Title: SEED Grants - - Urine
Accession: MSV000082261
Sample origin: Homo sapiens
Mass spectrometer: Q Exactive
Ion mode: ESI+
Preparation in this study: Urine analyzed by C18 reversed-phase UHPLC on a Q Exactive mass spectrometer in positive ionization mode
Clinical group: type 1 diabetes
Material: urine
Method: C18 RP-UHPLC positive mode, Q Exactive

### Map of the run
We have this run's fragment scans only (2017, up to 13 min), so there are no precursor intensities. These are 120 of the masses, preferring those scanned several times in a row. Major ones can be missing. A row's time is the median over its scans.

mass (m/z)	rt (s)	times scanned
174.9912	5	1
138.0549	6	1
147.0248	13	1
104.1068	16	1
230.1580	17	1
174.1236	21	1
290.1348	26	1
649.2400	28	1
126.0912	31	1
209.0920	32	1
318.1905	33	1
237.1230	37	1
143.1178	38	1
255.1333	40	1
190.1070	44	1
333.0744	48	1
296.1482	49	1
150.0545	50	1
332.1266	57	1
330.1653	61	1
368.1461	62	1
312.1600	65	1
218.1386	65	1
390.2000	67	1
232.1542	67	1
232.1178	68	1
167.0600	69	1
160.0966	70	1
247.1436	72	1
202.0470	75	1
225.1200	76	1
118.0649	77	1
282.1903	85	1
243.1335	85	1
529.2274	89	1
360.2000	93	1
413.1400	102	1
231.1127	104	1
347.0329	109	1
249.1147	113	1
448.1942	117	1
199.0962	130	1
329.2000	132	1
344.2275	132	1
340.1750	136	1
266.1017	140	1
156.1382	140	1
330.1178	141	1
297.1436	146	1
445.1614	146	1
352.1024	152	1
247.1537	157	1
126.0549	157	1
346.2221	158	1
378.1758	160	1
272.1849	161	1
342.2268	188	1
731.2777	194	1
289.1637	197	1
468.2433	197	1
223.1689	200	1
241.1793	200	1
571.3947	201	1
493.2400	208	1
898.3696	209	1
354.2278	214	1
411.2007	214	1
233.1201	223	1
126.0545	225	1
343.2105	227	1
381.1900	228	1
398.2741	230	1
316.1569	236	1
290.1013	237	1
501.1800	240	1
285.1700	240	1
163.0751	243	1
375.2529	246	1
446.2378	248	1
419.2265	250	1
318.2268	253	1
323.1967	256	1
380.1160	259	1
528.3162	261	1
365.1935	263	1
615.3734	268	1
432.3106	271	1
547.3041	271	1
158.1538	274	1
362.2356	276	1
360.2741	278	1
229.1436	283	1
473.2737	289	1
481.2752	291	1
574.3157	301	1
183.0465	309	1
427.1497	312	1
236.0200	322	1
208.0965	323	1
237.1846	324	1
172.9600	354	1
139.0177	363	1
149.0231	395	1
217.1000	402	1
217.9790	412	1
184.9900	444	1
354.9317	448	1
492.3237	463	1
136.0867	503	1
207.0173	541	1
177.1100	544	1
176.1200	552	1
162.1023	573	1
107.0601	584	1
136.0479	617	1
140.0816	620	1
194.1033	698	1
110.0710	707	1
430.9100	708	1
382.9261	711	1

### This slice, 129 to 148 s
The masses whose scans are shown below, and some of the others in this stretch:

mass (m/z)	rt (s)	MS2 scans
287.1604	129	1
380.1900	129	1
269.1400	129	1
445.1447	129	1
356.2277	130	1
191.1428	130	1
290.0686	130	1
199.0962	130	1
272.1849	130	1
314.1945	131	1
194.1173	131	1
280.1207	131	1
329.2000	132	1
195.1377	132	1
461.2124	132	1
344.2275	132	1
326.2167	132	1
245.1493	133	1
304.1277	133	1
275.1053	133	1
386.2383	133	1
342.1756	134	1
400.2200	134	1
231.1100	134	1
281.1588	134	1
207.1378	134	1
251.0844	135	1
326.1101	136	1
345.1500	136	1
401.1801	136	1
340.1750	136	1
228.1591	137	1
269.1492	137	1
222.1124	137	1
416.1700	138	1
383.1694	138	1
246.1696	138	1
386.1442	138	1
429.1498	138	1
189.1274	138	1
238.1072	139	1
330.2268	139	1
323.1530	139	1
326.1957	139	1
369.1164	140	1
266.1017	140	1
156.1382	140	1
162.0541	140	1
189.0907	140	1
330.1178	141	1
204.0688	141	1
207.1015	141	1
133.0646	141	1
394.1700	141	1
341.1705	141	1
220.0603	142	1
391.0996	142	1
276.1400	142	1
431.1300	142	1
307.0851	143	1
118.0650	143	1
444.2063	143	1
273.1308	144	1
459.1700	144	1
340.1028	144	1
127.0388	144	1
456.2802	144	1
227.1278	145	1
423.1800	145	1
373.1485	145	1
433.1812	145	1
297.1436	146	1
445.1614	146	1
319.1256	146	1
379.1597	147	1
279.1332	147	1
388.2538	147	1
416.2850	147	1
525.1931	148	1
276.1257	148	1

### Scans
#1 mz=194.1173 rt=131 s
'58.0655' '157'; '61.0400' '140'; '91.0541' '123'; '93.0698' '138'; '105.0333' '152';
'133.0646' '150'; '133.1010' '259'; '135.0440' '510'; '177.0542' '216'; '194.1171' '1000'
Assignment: Ion C11H16NO2+, likely [M+H]+ of C11H15NO2; structure open.
Candidates for C11H15NO2 [M+H]+, with the chance of each: 3,4-Methylenedioxy-N-methylamphetamine (MDMA), CNC(C)Cc1ccc2c(c1)OCO2 17% | 2-oxa-4-azatetracyclo[6.3.1.16,10.01,5]tridecan-3-one, O=C1NC2C3CC4CC(C3)CC2(C4)O1 7% | 1,3-Benzodioxolylbutanamine, CCC(N)Cc1ccc2c(c1)OCO2 4% | not listed 72%
Peaks: 58.0655 = C3H8N+ (C8H8O2 lost) | 91.0541 = C7H7+ (C4H9NO2 lost) | 93.0698 = C7H9+ (C4H7NO2 lost) | 105.0333 = C7H5O+ (C4H11NO lost) | 133.0646 = C9H9O+ (C2H7NO lost) | 133.1010 = C10H13+ (CH3NO2 lost) | 135.0440 = C8H7O2+ (C3H9N lost) | 194.1171 = precursor

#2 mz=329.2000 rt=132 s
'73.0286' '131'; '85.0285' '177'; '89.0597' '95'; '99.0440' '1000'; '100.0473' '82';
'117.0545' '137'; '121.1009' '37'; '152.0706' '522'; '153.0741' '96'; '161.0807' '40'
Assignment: Candidate ion formulas, none certain: C15H29N4O2S+, score 0.59. If right, neutral C15H28N4O2S, [M+H]+. Under C15H29N4O2S+: fragment formulas: 152.0706 C8H10NO2+, 99.0440 C5H7O2+, 85.0285 C4H5O2+, 73.0286 C3H5O2+.

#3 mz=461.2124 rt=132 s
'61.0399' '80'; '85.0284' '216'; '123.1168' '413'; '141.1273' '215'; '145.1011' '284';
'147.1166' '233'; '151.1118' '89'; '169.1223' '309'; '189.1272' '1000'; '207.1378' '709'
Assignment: Fragments with one fitting formula: 169.1223 C10H17O2+, 151.1118 C10H15O+, 147.1166 C11H15+, 145.1011 C11H13+, 141.1273 C9H17O+, 123.1168 C9H15+, 85.0284 C4H5O2+. Candidate ion formulas, none certain: C20H33N2O10+, score 0.49.

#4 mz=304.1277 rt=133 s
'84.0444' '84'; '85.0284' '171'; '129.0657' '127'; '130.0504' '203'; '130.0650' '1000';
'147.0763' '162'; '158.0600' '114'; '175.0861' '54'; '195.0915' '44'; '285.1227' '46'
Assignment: Likely indol-3-ylacetylglutamine, NC(=O)CCC(NC(=O)Cc1c[nH]c2ccccc12)C(=O)O (C15H17N3O4, [M+H]+). Class: Carboxylic acids and derivatives.
Candidates for C15H17N3O4 [M+H]+, with the chance of each: indol-3-ylacetylglutamine, NC(=O)CCC(NC(=O)Cc1c[nH]c2ccccc12)C(=O)O 71% | not listed 29%
Peaks: 84.0444 = C4H6NO+ | 85.0284 = C4H5O2+ | 129.0657 = C5H9N2O2+ (C10H9NO2 lost) | 130.0504 = C5H8NO3+ from *C(CCC(N)=O)C(=O)O | 130.0650 = C9H8N+ indolylmethyl (quinolinium) | 147.0763 = C5H11N2O3+ from *NC(CCC(N)=O)C(=O)O | 158.0600 = C10H8NO+ from *C(=O)Cc1c[nH]c2ccccc12 | 175.0861 = C10H11N2O+ from *NC(=O)Cc1c[nH]c2ccccc12 | 195.0915 = C13H11N2+ (C2H7NO4 lost)

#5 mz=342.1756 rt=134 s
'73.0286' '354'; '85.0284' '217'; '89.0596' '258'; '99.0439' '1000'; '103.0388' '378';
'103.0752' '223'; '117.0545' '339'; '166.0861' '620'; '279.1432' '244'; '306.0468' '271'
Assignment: Candidate ion formulas, none certain: C13H28NO9+, score 0.68. Under C13H28NO9+: assigned ions: 279.1432 C12H23O7+, 166.0861 C9H12NO2+, 117.0545 C5H9O3+, 103.0752 C5H11O2+, 103.0388 C4H7O3+, 99.0439 C5H7O2+, 89.0596 C4H9O2+, 85.0284 C4H5O2+, 73.0286 C3H5O2+.

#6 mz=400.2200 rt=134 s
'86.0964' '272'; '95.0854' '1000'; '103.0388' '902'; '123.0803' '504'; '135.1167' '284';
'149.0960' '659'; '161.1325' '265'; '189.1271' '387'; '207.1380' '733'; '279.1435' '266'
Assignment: Fragments with one fitting formula: 161.1325 C12H17+, 149.0960 C10H13O+, 135.1167 C10H15+, 103.0388 C4H7O3+, 95.0854 C7H11+, 86.0964 C5H12N+. Often a marker: 86.0964 (leucine or isoleucine immonium); isomers are possible.

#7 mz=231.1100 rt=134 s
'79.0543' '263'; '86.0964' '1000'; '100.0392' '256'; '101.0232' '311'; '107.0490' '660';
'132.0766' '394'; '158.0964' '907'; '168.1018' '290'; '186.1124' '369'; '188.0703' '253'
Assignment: Tentative composition C13H15N2O2+.
Peaks: 79.0543 = C6H7+ (C7H8N2O2 lost) | 100.0392 = C4H6NO2+ (C9H9N lost) | 107.0490 = C7H7O+ (C6H8N2O lost) | 158.0964 = C11H12N+ (C2H3NO2 lost) | 188.0703 = C11H10NO2+ (C2H5N lost)

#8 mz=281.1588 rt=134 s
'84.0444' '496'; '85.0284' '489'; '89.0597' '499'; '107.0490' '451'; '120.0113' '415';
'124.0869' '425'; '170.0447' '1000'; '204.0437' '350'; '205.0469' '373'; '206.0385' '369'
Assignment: Fragments with one fitting formula: 89.0597 C4H9O2+, 85.0284 C4H5O2+, 84.0444 C4H6NO+. Often a marker: 89.0597 (polyethylene glycol unit), 84.0444 (glutamate or glutamine fragment); isomers are possible.

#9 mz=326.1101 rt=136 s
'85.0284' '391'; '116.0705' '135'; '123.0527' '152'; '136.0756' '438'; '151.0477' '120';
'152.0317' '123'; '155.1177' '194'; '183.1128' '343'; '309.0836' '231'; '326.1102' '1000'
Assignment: Comes out with scan 4, and together they fit one molecule, C15H17N3O4, as [M+H]+ there and [M+Na]+ here. That would make the ion C15H17N3NaO4+.
Candidates for C15H17N3O4 [M+Na]+, with the chance of each: indol-3-ylacetylglutamine, NC(=O)CCC(NC(=O)Cc1c[nH]c2ccccc12)C(=O)O 35% | not listed 65%
Peaks: 85.0284 = C4H5O2+ | 116.0705 = C5H10NO2+ | 123.0527 = C4H8N2NaO+ | 136.0756 = C8H10NO+ (C7H7N2NaO3 lost) | 151.0477 = C5H8N2NaO2+ (C10H9NO2 lost) | 152.0317 = C5H7NNaO3+ (C10H10N2O lost) | 183.1128 = C9H15N2O2+ (C6H2NNaO2 lost) | 309.0836 = C15H14N2NaO4+ (NH3 lost) | 326.1102 = precursor

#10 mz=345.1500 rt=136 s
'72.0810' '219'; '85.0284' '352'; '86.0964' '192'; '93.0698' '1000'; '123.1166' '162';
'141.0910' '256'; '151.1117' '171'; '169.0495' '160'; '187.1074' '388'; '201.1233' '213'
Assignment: Fragments with one fitting formula: 151.1117 C10H15O+, 141.0910 C8H13O2+, 123.1166 C9H15+, 93.0698 C7H9+, 86.0964 C5H12N+, 85.0284 C4H5O2+, 72.0810 C4H10N+. Often a marker: 86.0964 (leucine or isoleucine immonium); isomers are possible.

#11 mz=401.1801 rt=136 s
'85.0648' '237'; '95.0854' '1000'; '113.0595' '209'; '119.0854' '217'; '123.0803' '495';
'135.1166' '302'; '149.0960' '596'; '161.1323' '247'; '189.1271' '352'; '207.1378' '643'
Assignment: Ion C19H29O9+, likely [M+H]+ of C19H28O9; structure open.
Peaks: 85.0648 = C5H9O+ | 95.0854 = C7H11+ | 113.0595 = C6H9O2+ | 119.0854 = C9H11+ | 123.0803 = C8H11O+ | 135.1166 = C10H15+ | 149.0960 = C10H13O+ | 161.1323 = C12H17+ | 189.1271 = C13H17O+ | 207.1378 = C13H19O2+ (C6H10O7 lost)

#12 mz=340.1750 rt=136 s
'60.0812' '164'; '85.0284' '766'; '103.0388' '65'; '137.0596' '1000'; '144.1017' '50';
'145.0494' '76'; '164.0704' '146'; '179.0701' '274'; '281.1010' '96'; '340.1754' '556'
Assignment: Ion C17H26NO6+, likely [M+H]+ of C17H25NO6; structure open. Class: Fatty Acyls.
Candidates for C17H25NO6 [M+H]+, with the chance of each: COc1cc(CCC(=O)OC(CC(=O)[O-])C[N+](C)(C)C)ccc1O (in silico) 16% | not listed 84%
Peaks: 60.0812 = C3H10N+ | 85.0284 = C4H5O2+ | 103.0388 = C4H7O3+ | 137.0596 = C8H9O2+ | 144.1017 = C7H14NO2+ (C10H12O4 lost) | 145.0494 = C6H9O4+ (C11H17NO2 lost) | 164.0704 = C9H10NO2+ (C8H16O4 lost) | 179.0701 = C10H11O3+ (C7H15NO3 lost) | 281.1010 = C14H17O6+ (C3H9N lost) | 340.1754 = precursor

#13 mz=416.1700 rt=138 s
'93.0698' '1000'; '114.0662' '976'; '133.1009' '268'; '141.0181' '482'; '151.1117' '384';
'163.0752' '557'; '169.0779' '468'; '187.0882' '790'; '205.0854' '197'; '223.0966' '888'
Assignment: Fragments with one fitting formula: 151.1117 C10H15O+, 133.1009 C10H13+, 93.0698 C7H9+.

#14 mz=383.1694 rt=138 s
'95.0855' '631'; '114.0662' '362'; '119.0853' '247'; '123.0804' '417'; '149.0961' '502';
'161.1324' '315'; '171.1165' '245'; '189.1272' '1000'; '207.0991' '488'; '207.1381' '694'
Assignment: Ion C19H27O8+, likely [M+H]+ of C19H26O8; structure open.
Peaks: 95.0855 = C7H11+ | 119.0853 = C9H11+ | 123.0804 = C8H11O+ | 149.0961 = C10H13O+ | 161.1324 = C12H17+ | 171.1165 = C13H15+ | 189.1272 = C13H17O+ (C6H10O7 lost) | 207.1381 = C13H19O2+ (C6H8O6 lost)

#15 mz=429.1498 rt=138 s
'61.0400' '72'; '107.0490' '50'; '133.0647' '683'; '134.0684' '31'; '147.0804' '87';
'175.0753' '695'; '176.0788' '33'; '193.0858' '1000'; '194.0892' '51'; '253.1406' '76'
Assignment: Candidate ion formulas, none certain: C18H25N2O10+, score 0.68. If right, neutral C18H24N2O10, [M+H]+. Under C18H25N2O10+: peaks explained: 193.0858 C11H13O3+, 175.0753 C11H11O2+, 147.0804 C10H11O+, 133.0647 C9H9O+, 107.0490 C7H7O+.

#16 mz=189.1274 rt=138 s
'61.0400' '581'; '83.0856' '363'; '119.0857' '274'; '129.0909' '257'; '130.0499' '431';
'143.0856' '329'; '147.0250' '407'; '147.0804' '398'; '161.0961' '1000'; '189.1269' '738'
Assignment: Losses from the precursor: C2H4 to 161.0961, C3H6 to 147.0804, C2H6O to 143.0856. Fragments with one fitting formula: 143.0856 C11H11+, 119.0857 C9H11+, 83.0856 C6H11+.

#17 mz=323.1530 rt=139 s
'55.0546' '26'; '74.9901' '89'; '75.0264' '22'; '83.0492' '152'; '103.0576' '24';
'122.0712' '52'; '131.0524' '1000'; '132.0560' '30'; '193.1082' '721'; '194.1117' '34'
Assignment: Candidate ion formulas, none certain: C15H23N4O2S+, score 0.61. If right, neutral C15H22N4O2S, [M+H]+. Under C15H23N4O2S+: fragments: 193.1082 C9H13N4O+, 131.0524 C6H11OS+, 122.0712 C6H8N3+, 83.0492 C5H7O+, 74.9901 C2H3OS+.

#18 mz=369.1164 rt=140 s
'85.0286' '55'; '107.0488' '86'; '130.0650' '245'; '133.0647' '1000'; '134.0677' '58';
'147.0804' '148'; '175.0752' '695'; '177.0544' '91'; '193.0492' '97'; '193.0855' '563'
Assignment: Tentative composition C17H21O9+. This scan alone may not settle the call.
Candidates, with the chance of each: 5-(3'-hydroxyphenyl)-gamma-valerolactone-3'-O-glucuronide, O=C1CCC(Cc2cccc(OC3OC(C(=O)O)C(O)C(O)C3O)c2)O1 as [M+H]+ 15% | 5-(4'-hydroxyphenyl)-gamma-valerolactone 4'-glucuronide, O=C1CCC(Cc2ccc(OC3OC(C(=O)O)C(O)C(O)C3O)cc2)O1 as [M+H]+ 7% | O=C(CCC(O)Cc1cccc(O)c1)OC1OC(C(=O)O)C(O)C(O)C1O as [M+H-H2O]+ 3% | not listed 75%
Peaks: 85.0286 = C4H5O2+ | 107.0488 = C7H7O+ | 133.0647 = C9H9O+ | 147.0804 = C10H11O+ | 175.0752 = C11H11O2+ (C6H10O7 lost) | 177.0544 = C10H9O3+ (C7H12O6 lost) | 193.0492 = C10H9O4+ (C7H12O5 lost) | 193.0855 = C11H13O3+ (C6H8O6 lost)

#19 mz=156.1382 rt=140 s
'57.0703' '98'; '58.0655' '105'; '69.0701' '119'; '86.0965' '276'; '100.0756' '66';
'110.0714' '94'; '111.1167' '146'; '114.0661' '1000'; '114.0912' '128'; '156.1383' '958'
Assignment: Composition C9H18NO+; not identified further.

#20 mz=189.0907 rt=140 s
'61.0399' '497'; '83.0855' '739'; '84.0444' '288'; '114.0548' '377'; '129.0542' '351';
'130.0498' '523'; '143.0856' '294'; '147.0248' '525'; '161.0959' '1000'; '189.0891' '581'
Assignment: Losses from the precursor: CO to 161.0959, CH2O2 to 143.0856. Fragments with one fitting formula: 143.0856 C11H11+, 83.0855 C6H11+.

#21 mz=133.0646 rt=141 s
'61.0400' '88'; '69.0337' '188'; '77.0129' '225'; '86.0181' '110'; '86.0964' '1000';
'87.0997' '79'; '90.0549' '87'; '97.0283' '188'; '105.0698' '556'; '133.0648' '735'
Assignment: Losses from the precursor: CO to 105.0698. Fragments with one fitting formula: 105.0698 C8H9+, 86.0964 C5H12N+, 69.0337 C4H5O+. Often a marker: 86.0964 (leucine or isoleucine immonium); isomers are possible.

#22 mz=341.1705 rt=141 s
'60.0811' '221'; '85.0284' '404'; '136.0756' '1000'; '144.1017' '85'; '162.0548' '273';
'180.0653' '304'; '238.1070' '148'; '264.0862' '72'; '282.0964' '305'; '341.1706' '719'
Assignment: Tentative composition C16H25N2O6+.
Peaks: 60.0811 = C3H10N+ | 85.0284 = C4H5O2+ | 136.0756 = C8H10NO+ | 144.1017 = C7H14NO2+ (C9H11NO4 lost) | 162.0548 = C9H8NO2+ (C7H17NO4 lost) | 180.0653 = C9H10NO3+ (C7H15NO3 lost) | 238.1070 = C12H16NO4+ (C4H9NO2 lost) | 264.0862 = C13H14NO5+ | 282.0964 = C13H16NO6+ (C3H9N lost) | 341.1706 = precursor

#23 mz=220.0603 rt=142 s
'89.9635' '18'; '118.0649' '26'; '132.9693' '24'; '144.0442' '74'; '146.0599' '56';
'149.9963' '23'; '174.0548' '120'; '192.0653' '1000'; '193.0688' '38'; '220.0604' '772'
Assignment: Tentatively 4-hydroxy-8-methoxyquinoline-2-carboxylic acid, COc1cccc2c(O)cc(C(=O)O)nc12 (C11H9NO4, [M+H]+). Class: Quinolines and derivatives.
Candidates for C11H9NO4 [M+H]+, with the chance of each: 4-hydroxy-8-methoxyquinoline-2-carboxylic acid, COc1cccc2c(O)cc(C(=O)O)nc12 55% | not listed 45%
Peaks: 144.0442 = C9H6NO+ (C2H4O3 lost) | 146.0599 = C9H8NO+ (C2H2O3 lost) | 174.0548 = C10H8NO2+ (CH2O2 lost) | 192.0653 = C10H10NO3+ (CO lost) | 220.0604 = precursor

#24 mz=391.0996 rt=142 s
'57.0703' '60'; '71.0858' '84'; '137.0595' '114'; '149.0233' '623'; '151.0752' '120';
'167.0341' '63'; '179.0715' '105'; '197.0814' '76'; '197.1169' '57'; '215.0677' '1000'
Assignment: Ion C17H20NaO9+, likely [M+Na]+ of C17H20O9; structure open.
Peaks: 57.0703 = C4H9+ | 71.0858 = C5H11+ | 137.0595 = C8H9O2+ | 149.0233 = C8H5O3+ | 151.0752 = C9H11O2+ | 167.0341 = C8H7O4+ | 197.0814 = C10H13O4+ (C7H7NaO5 lost) | 197.1169 = C11H17O3+ (C6H3NaO6 lost) | 215.0677 = C11H12NaO3+ (C6H8O6 lost)

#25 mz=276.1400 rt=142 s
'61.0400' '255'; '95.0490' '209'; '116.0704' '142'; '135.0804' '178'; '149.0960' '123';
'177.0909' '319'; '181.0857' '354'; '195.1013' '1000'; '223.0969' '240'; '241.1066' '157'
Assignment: Fragments with one fitting formula: 149.0960 C10H13O+, 135.0804 C9H11O+, 95.0490 C6H7O+.

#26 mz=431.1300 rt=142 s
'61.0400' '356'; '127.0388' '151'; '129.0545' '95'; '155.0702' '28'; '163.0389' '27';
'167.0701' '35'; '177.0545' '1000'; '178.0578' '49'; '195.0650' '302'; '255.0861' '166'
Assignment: Fragments with one fitting formula: 129.0545 C6H9O3+, 127.0388 C6H7O3+. Candidate ion formulas, none certain: C17H23N2O11+, score 0.40.

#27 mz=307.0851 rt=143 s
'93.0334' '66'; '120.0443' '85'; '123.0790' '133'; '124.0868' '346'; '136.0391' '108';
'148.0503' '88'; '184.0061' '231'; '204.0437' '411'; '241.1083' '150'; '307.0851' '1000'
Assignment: Likely Cc1cc(C)nc(NS(=O)(=O)c2ccc(NC=O)cc2)n1 (C13H14N4O3S, [M+H]+). Class: Benzene and substituted derivatives.
Candidates for C13H14N4O3S [M+H]+, with the chance of each: Cc1cc(C)nc(NS(=O)(=O)c2ccc(NC=O)cc2)n1 71% | not listed 29%
Peaks: 93.0334 = C6H5O+ | 120.0443 = C7H6NO+ from *c1ccc(NC=O)cc1 | 123.0790 = C6H9N3+• | 124.0868 = C6H10N3+ from *Nc1nc(C)cc(C)n1 | 136.0391 = C7H6NO2+ (C6H9N3OS lost) | 148.0503 = C7H6N3O+ (C6H9NO2S lost) | 184.0061 = C7H6NO3S+ from *S(=O)(=O)c1ccc(NC=O)cc1 | 204.0437 = C6H10N3O3S+ (C7H5N lost) | 241.1083 = C13H13N4O+ (H2O2S lost) | 307.0851 = precursor

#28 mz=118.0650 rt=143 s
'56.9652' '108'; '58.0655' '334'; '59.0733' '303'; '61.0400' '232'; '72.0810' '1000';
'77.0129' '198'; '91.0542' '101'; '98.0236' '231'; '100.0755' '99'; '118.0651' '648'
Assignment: Tentative composition C8H8N+.

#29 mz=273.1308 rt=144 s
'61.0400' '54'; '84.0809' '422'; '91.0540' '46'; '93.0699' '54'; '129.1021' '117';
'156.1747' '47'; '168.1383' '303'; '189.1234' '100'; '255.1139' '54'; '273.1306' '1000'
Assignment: Fragments with one fitting formula: 168.1383 C10H18NO+, 129.1021 C6H13N2O+, 93.0699 C7H9+, 91.0540 C7H7+, 84.0809 C5H10N+. Often a marker: 84.0809 (lysine or pipecolate immonium); isomers are possible.

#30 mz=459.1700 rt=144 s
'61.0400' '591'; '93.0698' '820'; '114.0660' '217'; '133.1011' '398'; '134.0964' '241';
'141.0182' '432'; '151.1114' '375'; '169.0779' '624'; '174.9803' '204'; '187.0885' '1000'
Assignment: Fragments with one fitting formula: 134.0964 C9H12N+, 133.1011 C10H13+, 114.0660 C4H8N3O+, 93.0698 C7H9+.

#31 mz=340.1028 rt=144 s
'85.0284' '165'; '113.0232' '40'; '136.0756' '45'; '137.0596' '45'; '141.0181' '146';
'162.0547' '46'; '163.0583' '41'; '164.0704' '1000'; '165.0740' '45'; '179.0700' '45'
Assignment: Ion C15H18NO8+, likely [M+H]+ of C15H17NO8; structure open. Class: Organooxygen compounds.
Candidates for C15H17NO8 [M+H]+, with the chance of each: C=CC(=O)Nc1ccc(OC2OC(C(=O)O)C(O)C(O)C2O)cc1 5% | 6-Hydroxy-5-methoxyindole glucuronide, COc1cc2cc[nH]c2cc1OC1OC(C(=O)O)C(O)C(O)C1O 5% | 5-Hydroxy-6-methoxyindole glucuronide, COc1cc2[nH]ccc2cc1OC1OC(C(=O)O)C(O)C(O)C1O 4% | not listed 86%
Peaks: 85.0284 = C4H5O2+ | 113.0232 = C5H5O3+ | 136.0756 = C8H10NO+ | 137.0596 = C8H9O2+ | 141.0181 = C6H5O4+ (C9H13NO4 lost) | 162.0547 = C9H8NO2+ (C6H10O6 lost) | 164.0704 = C9H10NO2+ (C6H8O6 lost) | 179.0700 = C10H11O3+ (C5H7NO5 lost)

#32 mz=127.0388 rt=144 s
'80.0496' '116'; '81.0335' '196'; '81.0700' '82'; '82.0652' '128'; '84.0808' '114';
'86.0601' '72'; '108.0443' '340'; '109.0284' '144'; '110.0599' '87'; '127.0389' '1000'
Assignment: Losses from the precursor: H2O to 109.0284, CH2O2 to 81.0335. Fragments with one fitting formula: 109.0284 C6H5O2+, 81.0335 C5H5O+.

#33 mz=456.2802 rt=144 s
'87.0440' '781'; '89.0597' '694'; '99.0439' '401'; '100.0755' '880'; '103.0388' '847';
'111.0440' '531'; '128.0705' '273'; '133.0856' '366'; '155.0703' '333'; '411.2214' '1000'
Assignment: Losses from the precursor: C2H7N to 411.2214. Candidate ion formulas, none certain: C20H42NO10+, score 0.59. Under C20H42NO10+: fragments: 411.2214 C18H35O10+, 155.0703 C8H11O3+, 133.0856 C6H13O3+, 111.0440 C6H7O2+, 103.0388 C4H7O3+, 99.0439 C5H7O2+, 89.0597 C4H9O2+, 87.0440 C4H7O2+.

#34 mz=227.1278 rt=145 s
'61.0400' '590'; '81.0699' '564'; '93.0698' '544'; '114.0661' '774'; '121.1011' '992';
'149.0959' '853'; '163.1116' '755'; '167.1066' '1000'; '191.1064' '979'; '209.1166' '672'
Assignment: The ion is best explained as C12H19O4+.
Peaks: 81.0699 = C6H9+ (C6H10O4 lost) | 93.0698 = C7H9+ (C5H10O4 lost) | 121.1011 = C9H13+ (C3H6O4 lost) | 149.0959 = C10H13O+ (C2H6O3 lost) | 163.1116 = C11H15O+ (CH2O2 + H2O lost) | 167.1066 = C10H15O2+ (C2H4O2 lost) | 191.1064 = C12H15O2+ (2 H2O lost) | 209.1166 = C12H17O3+ (H2O lost)

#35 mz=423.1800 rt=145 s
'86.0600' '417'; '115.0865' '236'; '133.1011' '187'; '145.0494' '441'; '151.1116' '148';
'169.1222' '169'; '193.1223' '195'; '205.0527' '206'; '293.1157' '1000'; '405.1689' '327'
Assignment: Tentatively CC(C)(CO)C(O)C(=O)NCCC(=O)NCCSC(=O)CC(O)CCC(=O)O (C17H30N2O8S, [M+H]+).
Candidates for C17H30N2O8S [M+H]+, with the chance of each: CC(C)(CO)C(O)C(=O)NCCC(=O)NCCSC(=O)CC(O)CCC(=O)O 64% | not listed 36%
Peaks: 86.0600 = C4H8NO+ | 115.0865 = C5H11N2O+ | 133.1011 = C10H13+ | 145.0494 = C6H9O4+ | 151.1116 = C10H15O+ | 169.1222 = C10H17O2+ | 193.1223 = C12H17O2+ | 205.0527 = C8H13O4S+ | 293.1157 = C11H21N2O5S+ (C6H10O3 lost) | 405.1689 = C17H29N2O7S+ (H2O lost)

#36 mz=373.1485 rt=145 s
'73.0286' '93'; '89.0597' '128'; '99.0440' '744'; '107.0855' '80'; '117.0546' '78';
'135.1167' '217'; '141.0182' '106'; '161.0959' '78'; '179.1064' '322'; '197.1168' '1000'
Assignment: Ion C17H25O9+, likely [M+H]+ of C17H24O9; structure open.
Candidates for C17H24O9 [M+H]+, with the chance of each: CC1(C)CC(OC2OC(C(=O)O)C(O)C(O)C2O)CC2(C)OC(=O)C=C12 (in silico) 18% | not listed 82%
Peaks: 73.0286 = C3H5O2+ | 89.0597 = C4H9O2+ | 99.0440 = C5H7O2+ | 107.0855 = C8H11+ | 117.0546 = C5H9O3+ | 135.1167 = C10H15+ | 141.0182 = C6H5O4+ | 161.0959 = C11H13O+ | 179.1064 = C11H15O2+ (C6H10O7 lost) | 197.1168 = C11H17O3+ (C6H8O6 lost)

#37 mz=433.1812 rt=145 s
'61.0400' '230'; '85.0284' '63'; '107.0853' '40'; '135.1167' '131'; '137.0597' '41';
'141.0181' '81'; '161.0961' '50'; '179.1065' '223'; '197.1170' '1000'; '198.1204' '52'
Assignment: Candidate ion formulas, none certain: C18H29N2O10+, score 0.61. Under C18H29N2O10+: peaks explained: 197.1170 C11H17O3+, 179.1065 C11H15O2+, 161.0961 C11H13O+, 141.0181 C6H5O4+, 137.0597 C8H9O2+, 135.1167 C10H15+, 107.0853 C8H11+, 85.0284 C4H5O2+.

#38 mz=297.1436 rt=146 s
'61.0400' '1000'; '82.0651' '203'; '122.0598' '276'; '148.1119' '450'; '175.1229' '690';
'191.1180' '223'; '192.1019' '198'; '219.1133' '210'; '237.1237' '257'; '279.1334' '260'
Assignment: Ion C14H21N2O5+, likely [M+H]+ of C14H20N2O5; structure open.
Candidates for C14H20N2O5 [M+H]+, with the chance of each: CC(=O)NC(CCCCn1c(C=O)ccc1CO)C(=O)O (in silico) 7% | CC(=O)OCc1ccc(C=O)n1CCCCC(N)C(=O)O (in silico) 3% | not listed 90%
Peaks: 82.0651 = C5H8N+ | 122.0598 = C7H8NO+ (C7H13NO4 lost) | 148.1119 = C10H14N+ (C4H7NO5 lost) | 175.1229 = C11H15N2+ (C3H6O5 lost) | 191.1180 = C11H15N2O+ (C3H6O4 lost) | 192.1019 = C11H14NO2+ (C3H7NO3 lost) | 219.1133 = C12H15N2O2+ (C2H6O3 lost) | 237.1237 = C12H17N2O3+ (C2H4O2 lost) | 279.1334 = C14H19N2O4+ (H2O lost)

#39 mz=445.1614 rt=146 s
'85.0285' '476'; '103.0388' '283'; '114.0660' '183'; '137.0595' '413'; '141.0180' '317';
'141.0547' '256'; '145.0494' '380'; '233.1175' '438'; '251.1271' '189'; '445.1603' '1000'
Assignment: Comes out with scan 35, and together they fit one molecule, C17H30N2O8S, as [M+H]+ there and [M+Na]+ here. Tentatively CC(C)(CO)C(O)C(=O)NCCC(=O)NCCSC(=O)CC(O)CCC(=O)O (C17H30N2O8S, [M+Na]+). Another ion of the same compound would help confirm this.
Peaks: 85.0285 = C4H5O2+ | 103.0388 = C4H7O3+ | 137.0595 = C8H9O2+ | 141.0180 = C6H5O4+ | 141.0547 = C7H9O3+ | 145.0494 = C6H9O4+ | 233.1175 = C14H17O3+ | 251.1271 = C14H19O4+ | 445.1603 = precursor

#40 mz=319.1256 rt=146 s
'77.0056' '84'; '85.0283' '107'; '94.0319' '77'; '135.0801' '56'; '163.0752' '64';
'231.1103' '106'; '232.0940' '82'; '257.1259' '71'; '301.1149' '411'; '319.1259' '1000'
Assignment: Elutes with scan 38, and together they fit one molecule, C14H20N2O5, as [M+H]+ there and [M+Na]+ here. That would make the ion C14H20N2NaO5+.
Candidates for C14H20N2O5 [M+Na]+, with the chance of each: CC(=O)NC(CCCCn1c(C=O)ccc1CO)C(=O)O (in silico) 13% | CC=CC1CC(C(=O)O)N2C(=O)CC(O)C(NC(C)=O)C12 10% | not listed 77%
Peaks: 85.0283 = C4H5O2+ | 135.0801 = C9H11O+ (C5H9N2NaO4 lost) | 163.0752 = C10H11O2+ (C4H9N2NaO3 lost) | 231.1103 = C11H16N2NaO2+ (C3H4O3 lost) | 232.0940 = C11H15NNaO3+ (C3H5NO2 lost) | 257.1259 = C13H18N2NaO2+ (CH2O3 lost) | 301.1149 = C14H18N2NaO4+ (H2O lost) | 319.1259 = precursor

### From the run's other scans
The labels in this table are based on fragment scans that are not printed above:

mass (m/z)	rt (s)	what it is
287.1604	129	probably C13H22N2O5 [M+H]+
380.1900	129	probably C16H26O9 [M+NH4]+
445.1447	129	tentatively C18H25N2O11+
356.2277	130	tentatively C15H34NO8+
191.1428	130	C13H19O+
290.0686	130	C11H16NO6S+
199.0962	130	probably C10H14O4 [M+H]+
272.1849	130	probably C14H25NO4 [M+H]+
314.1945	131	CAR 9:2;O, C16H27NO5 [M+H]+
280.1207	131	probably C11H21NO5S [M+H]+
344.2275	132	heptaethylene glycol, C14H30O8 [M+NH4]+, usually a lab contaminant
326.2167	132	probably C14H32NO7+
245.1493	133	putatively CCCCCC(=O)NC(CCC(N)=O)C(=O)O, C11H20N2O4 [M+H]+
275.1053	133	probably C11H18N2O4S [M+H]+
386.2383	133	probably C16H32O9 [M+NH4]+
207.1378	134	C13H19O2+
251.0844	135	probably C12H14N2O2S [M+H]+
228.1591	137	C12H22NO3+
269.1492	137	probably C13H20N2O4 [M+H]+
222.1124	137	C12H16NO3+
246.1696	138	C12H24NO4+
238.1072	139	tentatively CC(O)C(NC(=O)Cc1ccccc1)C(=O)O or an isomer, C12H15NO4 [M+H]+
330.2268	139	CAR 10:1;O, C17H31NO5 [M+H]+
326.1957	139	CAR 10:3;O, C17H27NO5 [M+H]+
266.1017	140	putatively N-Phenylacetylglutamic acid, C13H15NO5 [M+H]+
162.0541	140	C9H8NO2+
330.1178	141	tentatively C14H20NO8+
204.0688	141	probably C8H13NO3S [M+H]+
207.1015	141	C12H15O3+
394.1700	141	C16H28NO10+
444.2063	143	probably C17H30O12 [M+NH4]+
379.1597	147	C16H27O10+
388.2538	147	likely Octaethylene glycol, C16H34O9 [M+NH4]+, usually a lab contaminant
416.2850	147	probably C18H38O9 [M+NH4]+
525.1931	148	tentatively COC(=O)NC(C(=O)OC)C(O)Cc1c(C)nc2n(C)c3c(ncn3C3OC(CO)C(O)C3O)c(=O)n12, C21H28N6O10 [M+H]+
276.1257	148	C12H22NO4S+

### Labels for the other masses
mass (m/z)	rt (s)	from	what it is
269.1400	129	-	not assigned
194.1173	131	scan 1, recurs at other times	probably C11H15NO2 [M+H]+ (perhaps background, or a peak's tail)
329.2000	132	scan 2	not assigned
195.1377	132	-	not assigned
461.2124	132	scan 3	not assigned
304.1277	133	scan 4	likely indol-3-ylacetylglutamine, C15H17N3O4 [M+H]+
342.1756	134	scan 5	not assigned
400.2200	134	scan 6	not assigned
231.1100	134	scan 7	tentatively C13H15N2O2+
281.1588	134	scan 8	not assigned
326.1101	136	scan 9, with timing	probably [M+Na]+ of the molecule that gives 304.1277 (likely indol-3-ylacetylglutamine)
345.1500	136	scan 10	not assigned
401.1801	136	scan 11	probably C19H28O9 [M+H]+
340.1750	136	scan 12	probably C17H25NO6 [M+H]+
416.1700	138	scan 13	not assigned
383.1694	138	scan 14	probably C19H26O8 [M+H]+
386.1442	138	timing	probably [M+NH4]+ of the molecule that gives 391.0996 (C17H20O9)
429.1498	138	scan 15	not assigned
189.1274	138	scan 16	not assigned
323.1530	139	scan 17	not assigned
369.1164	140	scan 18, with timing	probably [M+H]+ of the molecule that gives 391.0996 (C17H20O9)
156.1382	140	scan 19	probably C9H18NO+
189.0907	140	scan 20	not assigned
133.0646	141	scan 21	not assigned
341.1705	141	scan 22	tentatively C16H25N2O6+
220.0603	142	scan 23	tentatively 4-hydroxy-8-methoxyquinoline-2-carboxylic acid, C11H9NO4 [M+H]+
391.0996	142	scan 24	probably C17H20O9 [M+Na]+
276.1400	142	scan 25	not assigned
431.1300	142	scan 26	not assigned
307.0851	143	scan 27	likely Cc1cc(C)nc(NS(=O)(=O)c2ccc(NC=O)cc2)n1, C13H14N4O3S [M+H]+
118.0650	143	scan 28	tentatively C8H8N+
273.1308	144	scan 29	not assigned
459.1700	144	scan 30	not assigned
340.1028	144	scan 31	probably C15H17NO8 [M+H]+
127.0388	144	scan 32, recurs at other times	not assigned (perhaps background, or a peak's tail)
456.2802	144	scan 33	not assigned
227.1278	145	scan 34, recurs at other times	C12H19O4+ (perhaps background, or a peak's tail)
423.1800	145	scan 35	tentatively CC(C)(CO)C(O)C(=O)NCCC(=O)NCCSC(=O)CC(O)CCC(=O)O, C17H30N2O8S [M+H]+
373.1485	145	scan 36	probably C17H24O9 [M+H]+
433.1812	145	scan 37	not assigned
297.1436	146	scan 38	probably C14H20N2O5 [M+H]+
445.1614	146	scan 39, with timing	probably [M+Na]+ of the molecule that gives 423.1800 (C17H30N2O8S)
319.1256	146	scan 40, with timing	probably [M+Na]+ of the molecule that gives 297.1436 (C14H20N2O5)
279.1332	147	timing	probably [M+H-H2O]+ of the molecule that gives 297.1436 (C14H20N2O5)

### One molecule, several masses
- At 133 s, 2 masses probably come from one molecule, likely indol-3-ylacetylglutamine (C15H17N3O4): 304.1277 [M+H]+ and 326.1101 [M+Na]+.
- At 142 s, 3 masses probably come from one molecule, C17H20O9: 391.0996 [M+Na]+, 369.1164 [M+H]+ and 386.1442 [M+NH4]+.
- At 145 s, 2 masses probably come from one molecule, tentatively CC(C)(CO)C(O)C(=O)NCCC(=O)NCCSC(=O)CC(O)CCC(=O)O (C17H30N2O8S): 423.1800 [M+H]+ and 445.1614 [M+Na]+.
- At 146 s, 3 masses probably come from one molecule, C14H20N2O5: 297.1436 [M+H]+, 319.1256 [M+Na]+ and 279.1332 [M+H-H2O]+.